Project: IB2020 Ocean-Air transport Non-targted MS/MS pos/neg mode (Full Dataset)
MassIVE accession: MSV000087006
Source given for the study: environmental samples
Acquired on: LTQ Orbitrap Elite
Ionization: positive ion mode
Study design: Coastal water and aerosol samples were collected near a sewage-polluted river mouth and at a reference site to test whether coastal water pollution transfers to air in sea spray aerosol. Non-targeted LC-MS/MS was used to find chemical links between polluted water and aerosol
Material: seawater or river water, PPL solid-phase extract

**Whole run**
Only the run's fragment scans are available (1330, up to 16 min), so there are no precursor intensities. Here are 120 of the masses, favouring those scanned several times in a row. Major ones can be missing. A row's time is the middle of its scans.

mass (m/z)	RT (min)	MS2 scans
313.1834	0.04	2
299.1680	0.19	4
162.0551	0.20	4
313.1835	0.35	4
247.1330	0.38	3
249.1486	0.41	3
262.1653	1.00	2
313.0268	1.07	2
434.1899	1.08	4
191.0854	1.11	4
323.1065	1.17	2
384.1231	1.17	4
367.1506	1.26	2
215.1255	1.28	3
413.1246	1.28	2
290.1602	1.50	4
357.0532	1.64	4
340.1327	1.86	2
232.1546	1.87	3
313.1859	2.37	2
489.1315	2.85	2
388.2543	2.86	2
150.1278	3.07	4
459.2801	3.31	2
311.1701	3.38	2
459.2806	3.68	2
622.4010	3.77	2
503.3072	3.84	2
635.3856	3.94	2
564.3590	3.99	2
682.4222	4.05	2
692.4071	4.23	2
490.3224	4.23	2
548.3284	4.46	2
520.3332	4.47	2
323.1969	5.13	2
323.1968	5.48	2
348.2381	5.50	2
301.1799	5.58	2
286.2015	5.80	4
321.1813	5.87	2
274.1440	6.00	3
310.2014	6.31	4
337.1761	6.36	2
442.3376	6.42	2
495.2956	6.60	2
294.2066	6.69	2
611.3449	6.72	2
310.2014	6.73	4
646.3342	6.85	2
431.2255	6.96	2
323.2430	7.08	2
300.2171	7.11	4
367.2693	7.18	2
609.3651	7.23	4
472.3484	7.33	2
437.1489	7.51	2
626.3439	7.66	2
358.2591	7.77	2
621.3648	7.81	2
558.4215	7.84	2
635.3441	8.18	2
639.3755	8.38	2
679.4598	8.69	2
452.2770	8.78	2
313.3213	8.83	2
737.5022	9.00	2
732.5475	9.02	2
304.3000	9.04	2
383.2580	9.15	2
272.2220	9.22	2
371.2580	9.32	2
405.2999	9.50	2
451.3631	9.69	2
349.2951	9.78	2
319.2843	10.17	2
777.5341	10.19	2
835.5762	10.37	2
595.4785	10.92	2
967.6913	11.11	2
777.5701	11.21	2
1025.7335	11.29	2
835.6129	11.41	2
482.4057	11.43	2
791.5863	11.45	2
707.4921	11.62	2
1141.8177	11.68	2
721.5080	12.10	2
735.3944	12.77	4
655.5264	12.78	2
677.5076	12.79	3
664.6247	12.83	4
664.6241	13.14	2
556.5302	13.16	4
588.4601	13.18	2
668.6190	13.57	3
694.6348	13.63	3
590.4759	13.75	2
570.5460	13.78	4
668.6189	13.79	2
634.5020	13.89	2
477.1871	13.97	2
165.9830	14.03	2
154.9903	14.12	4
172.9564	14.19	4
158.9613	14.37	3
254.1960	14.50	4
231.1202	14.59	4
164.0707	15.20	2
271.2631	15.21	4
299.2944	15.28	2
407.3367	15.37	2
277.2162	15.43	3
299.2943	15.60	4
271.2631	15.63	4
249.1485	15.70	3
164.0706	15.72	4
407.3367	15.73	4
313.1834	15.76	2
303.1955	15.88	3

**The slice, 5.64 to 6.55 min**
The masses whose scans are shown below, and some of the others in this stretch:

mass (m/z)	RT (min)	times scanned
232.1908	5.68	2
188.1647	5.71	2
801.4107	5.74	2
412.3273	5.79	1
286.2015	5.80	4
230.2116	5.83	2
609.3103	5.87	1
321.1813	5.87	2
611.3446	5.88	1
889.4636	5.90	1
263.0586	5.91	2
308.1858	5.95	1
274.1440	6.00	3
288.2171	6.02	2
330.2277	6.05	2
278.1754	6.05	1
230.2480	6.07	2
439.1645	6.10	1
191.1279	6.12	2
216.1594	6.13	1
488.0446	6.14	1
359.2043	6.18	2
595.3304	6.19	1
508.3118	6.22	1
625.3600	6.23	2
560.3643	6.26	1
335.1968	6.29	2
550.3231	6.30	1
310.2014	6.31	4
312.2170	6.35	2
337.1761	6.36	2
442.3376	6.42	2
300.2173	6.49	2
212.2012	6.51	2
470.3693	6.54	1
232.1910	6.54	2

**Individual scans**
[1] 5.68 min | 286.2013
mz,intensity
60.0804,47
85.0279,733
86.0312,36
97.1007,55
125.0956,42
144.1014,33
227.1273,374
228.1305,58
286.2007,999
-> Composition C15H28NO4+; not identified further. Likely class: Fatty Acyls.
Peak formulas, by exact mass: 286.2007 = precursor | 227.1273 = C12H19O4+ (loss of C3H9N) | 144.1014 = C7H14NO2+ (loss of C8H14O2) | 125.0956 = C8H13O+ (loss of C7H15NO3) | 97.1007 = C7H13+ (loss of C8H15NO4) | 85.0279 = C4H5O2+ | 60.0804 = C3H10N+

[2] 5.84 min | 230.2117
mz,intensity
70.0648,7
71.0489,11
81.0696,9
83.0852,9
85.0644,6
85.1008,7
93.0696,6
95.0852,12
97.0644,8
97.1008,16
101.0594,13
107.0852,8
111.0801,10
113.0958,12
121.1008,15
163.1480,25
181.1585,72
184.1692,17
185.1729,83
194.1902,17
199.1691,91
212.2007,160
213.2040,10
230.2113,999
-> Ion C13H28NO2+, likely [M+H]+ of C13H27NO2; structure open.
Peak formulas, by exact mass: 230.2113 = precursor | 212.2007 = C13H26NO+ (loss of H2O) | 199.1691 = C12H23O2+ (loss of CH5N) | 194.1902 = C13H24N+ (loss of 2 H2O) | 184.1692 = C11H22NO+ (loss of C2H6O) | 181.1585 = C12H21O+ | 163.1480 = C12H19+ | 121.1008 = C9H13+ | 113.0958 = C7H13O+ (loss of C6H15NO) | 111.0801 = C7H11O+ | 107.0852 = C8H11+ | 101.0594 = C5H9O2+ (loss of C8H19N) | 97.1008 = C7H13+ (loss of C6H15NO2) | 97.0644 = C6H9O+ | 95.0852 = C7H11+ | 85.1008 = C6H13+ (loss of C7H15NO2) | 83.0852 = C6H11+ (loss of C7H17NO2) | 81.0696 = C6H9+ | 71.0489 = C4H7O+ (loss of C9H21NO) | 70.0648 = C4H8N+ (loss of C9H20O2)

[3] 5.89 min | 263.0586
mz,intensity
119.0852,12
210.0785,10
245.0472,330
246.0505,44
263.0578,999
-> C13H11ClN2O2, seen as [M+H]+; assigned to Clonixin, Cc1c(Cl)cccc1Nc1ncccc1C(=O)O.
Possible structures for C13H11ClN2O2 [M+H]+ (probability): Clonixin, Cc1c(Cl)cccc1Nc1ncccc1C(=O)O: 0.94 | other: 0.06
Peak formulas, by exact mass: 263.0578 = precursor | 245.0472 = C13H10ClN2O+ (loss of H2O)

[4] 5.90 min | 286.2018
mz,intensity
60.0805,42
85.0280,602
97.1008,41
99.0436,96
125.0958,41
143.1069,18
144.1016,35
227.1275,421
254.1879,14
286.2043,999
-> C15H27NO4, seen as [M+H]+: CAR 8:1. The chain is known only by its carbons and double bonds. Belongs to acylcarnitine.
Peak formulas, by exact mass: 227.1275 = C12H19O4+ (loss of C3H9N) | 143.1069 = C8H15O2+ (loss of C7H13NO2) | 125.0958 = C8H13O+ (loss of C7H15NO3) | 85.0280 = C4H5O2+ | 60.0805 = C3H10N+

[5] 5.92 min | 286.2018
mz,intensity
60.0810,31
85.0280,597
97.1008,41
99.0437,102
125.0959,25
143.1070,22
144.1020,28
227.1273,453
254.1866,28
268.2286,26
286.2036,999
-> CAR 8:1, C15H27NO4, [M+H]+ (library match). Compound class: acylcarnitine.
Peak formulas, by exact mass: 227.1273 = C12H19O4+ (loss of C3H9N) | 143.1070 = C8H15O2+ (loss of C7H13NO2) | 125.0959 = C8H13O+ (loss of C7H15NO3) | 85.0280 = C4H5O2+ | 60.0810 = C3H10N+

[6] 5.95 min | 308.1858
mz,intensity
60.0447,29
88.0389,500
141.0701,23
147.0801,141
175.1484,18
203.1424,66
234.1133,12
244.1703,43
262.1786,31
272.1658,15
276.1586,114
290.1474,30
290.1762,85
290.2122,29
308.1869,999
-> Precursor loses CH4O to 276.1586. Formula candidates: C17H26NO4+ 0.95. The first would be C17H25NO4 as [M+H]+. Under C17H26NO4+: peaks explained: 276.1586 C16H22NO3+, 262.1786 C16H24NO2+, 203.1424 C14H19O+, 147.0801 C10H11O+, 141.0701 C11H9+, 88.0389 C3H6NO2+, 60.0447 C2H6NO+. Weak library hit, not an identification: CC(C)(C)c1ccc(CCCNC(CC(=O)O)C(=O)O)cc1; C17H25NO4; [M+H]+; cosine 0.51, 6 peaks.

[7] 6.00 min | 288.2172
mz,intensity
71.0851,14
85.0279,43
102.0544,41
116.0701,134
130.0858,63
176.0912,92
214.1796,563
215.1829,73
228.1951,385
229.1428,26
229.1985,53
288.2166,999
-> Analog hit: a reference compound | CCCCCCCCCNC(CC(=O)O)C(=O)O | [M+H]+ | delta +28.0313 | +C2H4. 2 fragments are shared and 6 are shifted. Likely C15H29NO4, observed as [M+H]+. The link is tentative.
Peak formulas, by exact mass: 288.2166 = precursor | 228.1951 = C13H26NO2+ (loss of C2H4O2) | 214.1796 = C12H24NO2+ (loss of C3H6O2) | 130.0858 = C6H12NO2+ (loss of C9H18O2) | 116.0701 = C5H10NO2+ (loss of C10H20O2) | 102.0544 = C4H8NO2+ (loss of C11H22O2) | 71.0851 = C5H11+

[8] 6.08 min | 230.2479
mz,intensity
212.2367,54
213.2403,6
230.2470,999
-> Ion C14H32NO+, likely [M+H]+ of C14H31NO; structure open.
Peak formulas, by exact mass: 230.2470 = precursor | 212.2367 = C14H30N+ (loss of H2O)

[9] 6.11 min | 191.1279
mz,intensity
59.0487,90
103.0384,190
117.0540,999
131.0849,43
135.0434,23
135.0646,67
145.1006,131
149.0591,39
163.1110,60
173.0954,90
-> Ion C9H19O4+, likely [M+H]+ of C9H18O4; structure open.
Peak formulas, by exact mass: 135.0646 = C5H11O4+ (loss of C4H8) | 117.0540 = C5H9O3+ (loss of C4H10O) | 103.0384 = C4H7O3+ (loss of C5H12O) | 59.0487 = C3H7O+ (loss of C6H12O3)

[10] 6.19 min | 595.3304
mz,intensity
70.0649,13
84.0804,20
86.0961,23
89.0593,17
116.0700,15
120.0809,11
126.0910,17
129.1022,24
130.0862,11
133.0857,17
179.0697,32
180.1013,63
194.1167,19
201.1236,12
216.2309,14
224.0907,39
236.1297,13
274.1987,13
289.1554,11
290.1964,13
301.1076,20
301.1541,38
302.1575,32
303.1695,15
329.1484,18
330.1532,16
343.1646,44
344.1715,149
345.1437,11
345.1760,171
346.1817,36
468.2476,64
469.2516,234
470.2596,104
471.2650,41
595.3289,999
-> Small ions: 133.0857 C6H13O3+, 129.1022 C6H13N2O+, 126.0910 C7H12NO+, 116.0700 C5H10NO2+, 89.0593 C4H9O2+, 86.0961 C5H12N+, 84.0804 C5H10N+, 70.0649 C4H8N+. Formula: undetermined. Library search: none.

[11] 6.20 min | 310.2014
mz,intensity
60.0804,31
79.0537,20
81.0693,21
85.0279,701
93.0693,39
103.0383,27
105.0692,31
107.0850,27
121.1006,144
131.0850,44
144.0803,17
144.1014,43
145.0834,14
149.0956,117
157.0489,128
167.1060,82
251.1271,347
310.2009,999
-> Fragments are those of a acylcarnitine. Mass fits CAR 10:3, C17H27NO4, as [M+H]+.
Peak formulas, by exact mass: 310.2009 = precursor | 251.1271 = C14H19O4+ (loss of C3H9N) | 167.1060 = C10H15O2+ (loss of C7H13NO2) | 157.0489 = C7H9O4+ (loss of C10H19N) | 149.0956 = C10H13O+ (loss of C7H15NO3) | 144.1014 = C7H14NO2+ (loss of C10H14O2) | 131.0850 = C10H11+ (loss of C7H17NO4) | 121.1006 = C9H13+ (loss of C8H15NO4) | 105.0692 = C8H9+ | 93.0693 = C7H9+ | 85.0279 = C4H5O2+ | 60.0804 = C3H10N+

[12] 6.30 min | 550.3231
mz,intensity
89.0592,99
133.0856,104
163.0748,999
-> Ion C26H48NO11+, likely [M+NH4]+ of C26H44O11; structure open. Likely class: Benzene and substituted derivatives.
Possible structures for C26H44O11 [M+NH4]+ (probability): O=C(Cc1ccccc1)OCCOCCOCCOCCOCCOCCOCCOCCOCCO (in silico): 0.21 | other: 0.79
Peak formulas, by exact mass: 163.0748 = C10H11O2+ | 133.0856 = C6H13O3+ | 89.0592 = C4H9O2+

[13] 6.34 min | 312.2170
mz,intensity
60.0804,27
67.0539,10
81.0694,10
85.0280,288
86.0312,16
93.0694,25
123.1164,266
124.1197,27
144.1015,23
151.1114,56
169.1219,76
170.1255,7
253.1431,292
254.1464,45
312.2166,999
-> Lipid: CAR 10:2 (C17H29NO4, [M+H]+).
Peak formulas, by exact mass: 312.2166 = precursor | 253.1431 = C14H21O4+ (loss of C3H9N) | 169.1219 = C10H17O2+ (loss of C7H13NO2) | 151.1114 = C10H15O+ (loss of C7H15NO3) | 144.1015 = C7H14NO2+ (loss of C10H16O2) | 123.1164 = C9H15+ (loss of C8H15NO4) | 93.0694 = C7H9+ | 85.0280 = C4H5O2+ | 60.0804 = C3H10N+

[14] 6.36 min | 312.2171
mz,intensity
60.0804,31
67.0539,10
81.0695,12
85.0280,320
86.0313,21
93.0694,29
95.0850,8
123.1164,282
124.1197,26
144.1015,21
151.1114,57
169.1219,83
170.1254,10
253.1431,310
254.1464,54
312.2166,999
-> Lipid: CAR 10:2 (C17H29NO4, [M+H]+).
Peak formulas, by exact mass: 312.2166 = precursor | 253.1431 = C14H21O4+ (loss of C3H9N) | 169.1219 = C10H17O2+ (loss of C7H13NO2) | 151.1114 = C10H15O+ (loss of C7H15NO3) | 144.1015 = C7H14NO2+ (loss of C10H16O2) | 123.1164 = C9H15+ (loss of C8H15NO4) | 93.0694 = C7H9+ | 85.0280 = C4H5O2+ | 60.0804 = C3H10N+

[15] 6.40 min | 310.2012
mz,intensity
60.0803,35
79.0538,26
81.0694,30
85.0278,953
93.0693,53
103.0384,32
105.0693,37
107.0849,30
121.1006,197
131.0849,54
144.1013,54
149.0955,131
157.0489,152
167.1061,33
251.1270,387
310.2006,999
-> [M+H]+ of CAR 10:3, C17H27NO4 (rule-based lipid annotation).
Peak formulas, by exact mass: 310.2006 = precursor | 251.1270 = C14H19O4+ (loss of C3H9N) | 157.0489 = C7H9O4+ (loss of C10H19N) | 149.0955 = C10H13O+ (loss of C7H15NO3) | 144.1013 = C7H14NO2+ (loss of C10H14O2) | 131.0849 = C10H11+ (loss of C7H17NO4) | 121.1006 = C9H13+ (loss of C8H15NO4) | 93.0693 = C7H9+ | 85.0278 = C4H5O2+

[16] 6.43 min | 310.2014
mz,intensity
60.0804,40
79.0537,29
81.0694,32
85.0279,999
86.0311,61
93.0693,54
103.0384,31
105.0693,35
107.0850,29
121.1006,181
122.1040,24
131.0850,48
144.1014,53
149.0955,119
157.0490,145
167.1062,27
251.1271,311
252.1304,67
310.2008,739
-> Lipid: CAR 10:3 (C17H27NO4, [M+H]+).
Peak formulas, by exact mass: 310.2008 = precursor | 251.1271 = C14H19O4+ (loss of C3H9N) | 157.0490 = C7H9O4+ (loss of C10H19N) | 149.0955 = C10H13O+ (loss of C7H15NO3) | 144.1014 = C7H14NO2+ (loss of C10H14O2) | 131.0850 = C10H11+ (loss of C7H17NO4) | 121.1006 = C9H13+ (loss of C8H15NO4) | 93.0693 = C7H9+ | 85.0279 = C4H5O2+ | 60.0804 = C3H10N+

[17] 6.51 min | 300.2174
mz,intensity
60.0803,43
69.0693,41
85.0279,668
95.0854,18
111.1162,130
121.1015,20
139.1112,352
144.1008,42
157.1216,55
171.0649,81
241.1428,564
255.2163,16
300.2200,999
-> [M+H]+ of CAR 9:1, C16H29NO4 (rule-based lipid annotation).
Peak formulas, by exact mass: 241.1428 = C13H21O4+ (loss of C3H9N) | 171.0649 = C8H11O4+ (loss of C8H19N) | 157.1216 = C9H17O2+ (loss of C7H13NO2) | 144.1008 = C7H14NO2+ (loss of C9H16O2) | 139.1112 = C9H15O+ (loss of C7H15NO3) | 111.1162 = C8H15+ (loss of C8H15NO4) | 85.0279 = C4H5O2+ | 69.0693 = C5H9+ | 60.0803 = C3H10N+

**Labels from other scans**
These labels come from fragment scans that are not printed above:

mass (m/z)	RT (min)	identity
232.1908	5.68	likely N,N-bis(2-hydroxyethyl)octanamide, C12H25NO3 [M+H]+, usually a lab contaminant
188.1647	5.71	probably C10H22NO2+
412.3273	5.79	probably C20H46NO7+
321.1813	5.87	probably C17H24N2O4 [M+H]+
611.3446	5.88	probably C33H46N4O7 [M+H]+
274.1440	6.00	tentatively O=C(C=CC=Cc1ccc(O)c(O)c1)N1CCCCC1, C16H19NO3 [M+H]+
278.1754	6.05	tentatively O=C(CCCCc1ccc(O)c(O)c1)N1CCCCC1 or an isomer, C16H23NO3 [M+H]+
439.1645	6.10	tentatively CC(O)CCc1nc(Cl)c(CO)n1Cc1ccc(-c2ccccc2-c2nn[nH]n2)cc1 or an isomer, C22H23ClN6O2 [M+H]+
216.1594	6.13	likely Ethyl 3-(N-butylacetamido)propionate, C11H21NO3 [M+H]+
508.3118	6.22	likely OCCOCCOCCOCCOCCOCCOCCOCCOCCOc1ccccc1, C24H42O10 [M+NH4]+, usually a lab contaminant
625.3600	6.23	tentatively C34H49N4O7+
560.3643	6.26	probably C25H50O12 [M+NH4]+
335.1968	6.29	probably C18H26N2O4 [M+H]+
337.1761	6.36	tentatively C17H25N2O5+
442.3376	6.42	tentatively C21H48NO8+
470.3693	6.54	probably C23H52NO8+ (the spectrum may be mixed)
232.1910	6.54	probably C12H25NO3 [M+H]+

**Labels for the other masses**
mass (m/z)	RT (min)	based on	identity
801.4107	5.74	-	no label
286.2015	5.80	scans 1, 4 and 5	putatively CAR 8:1, C15H27NO4 [M+H]+
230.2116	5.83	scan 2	probably C13H27NO2 [M+H]+
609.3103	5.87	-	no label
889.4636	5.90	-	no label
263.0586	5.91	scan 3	Clonixin, C13H11ClN2O2 [M+H]+
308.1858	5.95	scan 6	no label
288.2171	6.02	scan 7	probably C15H29NO4 [M+H]+
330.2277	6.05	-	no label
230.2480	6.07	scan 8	probably C14H31NO [M+H]+
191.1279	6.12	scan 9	probably C9H18O4 [M+H]+
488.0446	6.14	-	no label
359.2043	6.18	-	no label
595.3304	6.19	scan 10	no label
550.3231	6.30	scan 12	probably C26H44O11 [M+NH4]+
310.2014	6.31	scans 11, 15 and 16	CAR 10:3, C17H27NO4 [M+H]+
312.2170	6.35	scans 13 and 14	CAR 10:2, C17H29NO4 [M+H]+
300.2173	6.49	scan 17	CAR 9:1, C16H29NO4 [M+H]+
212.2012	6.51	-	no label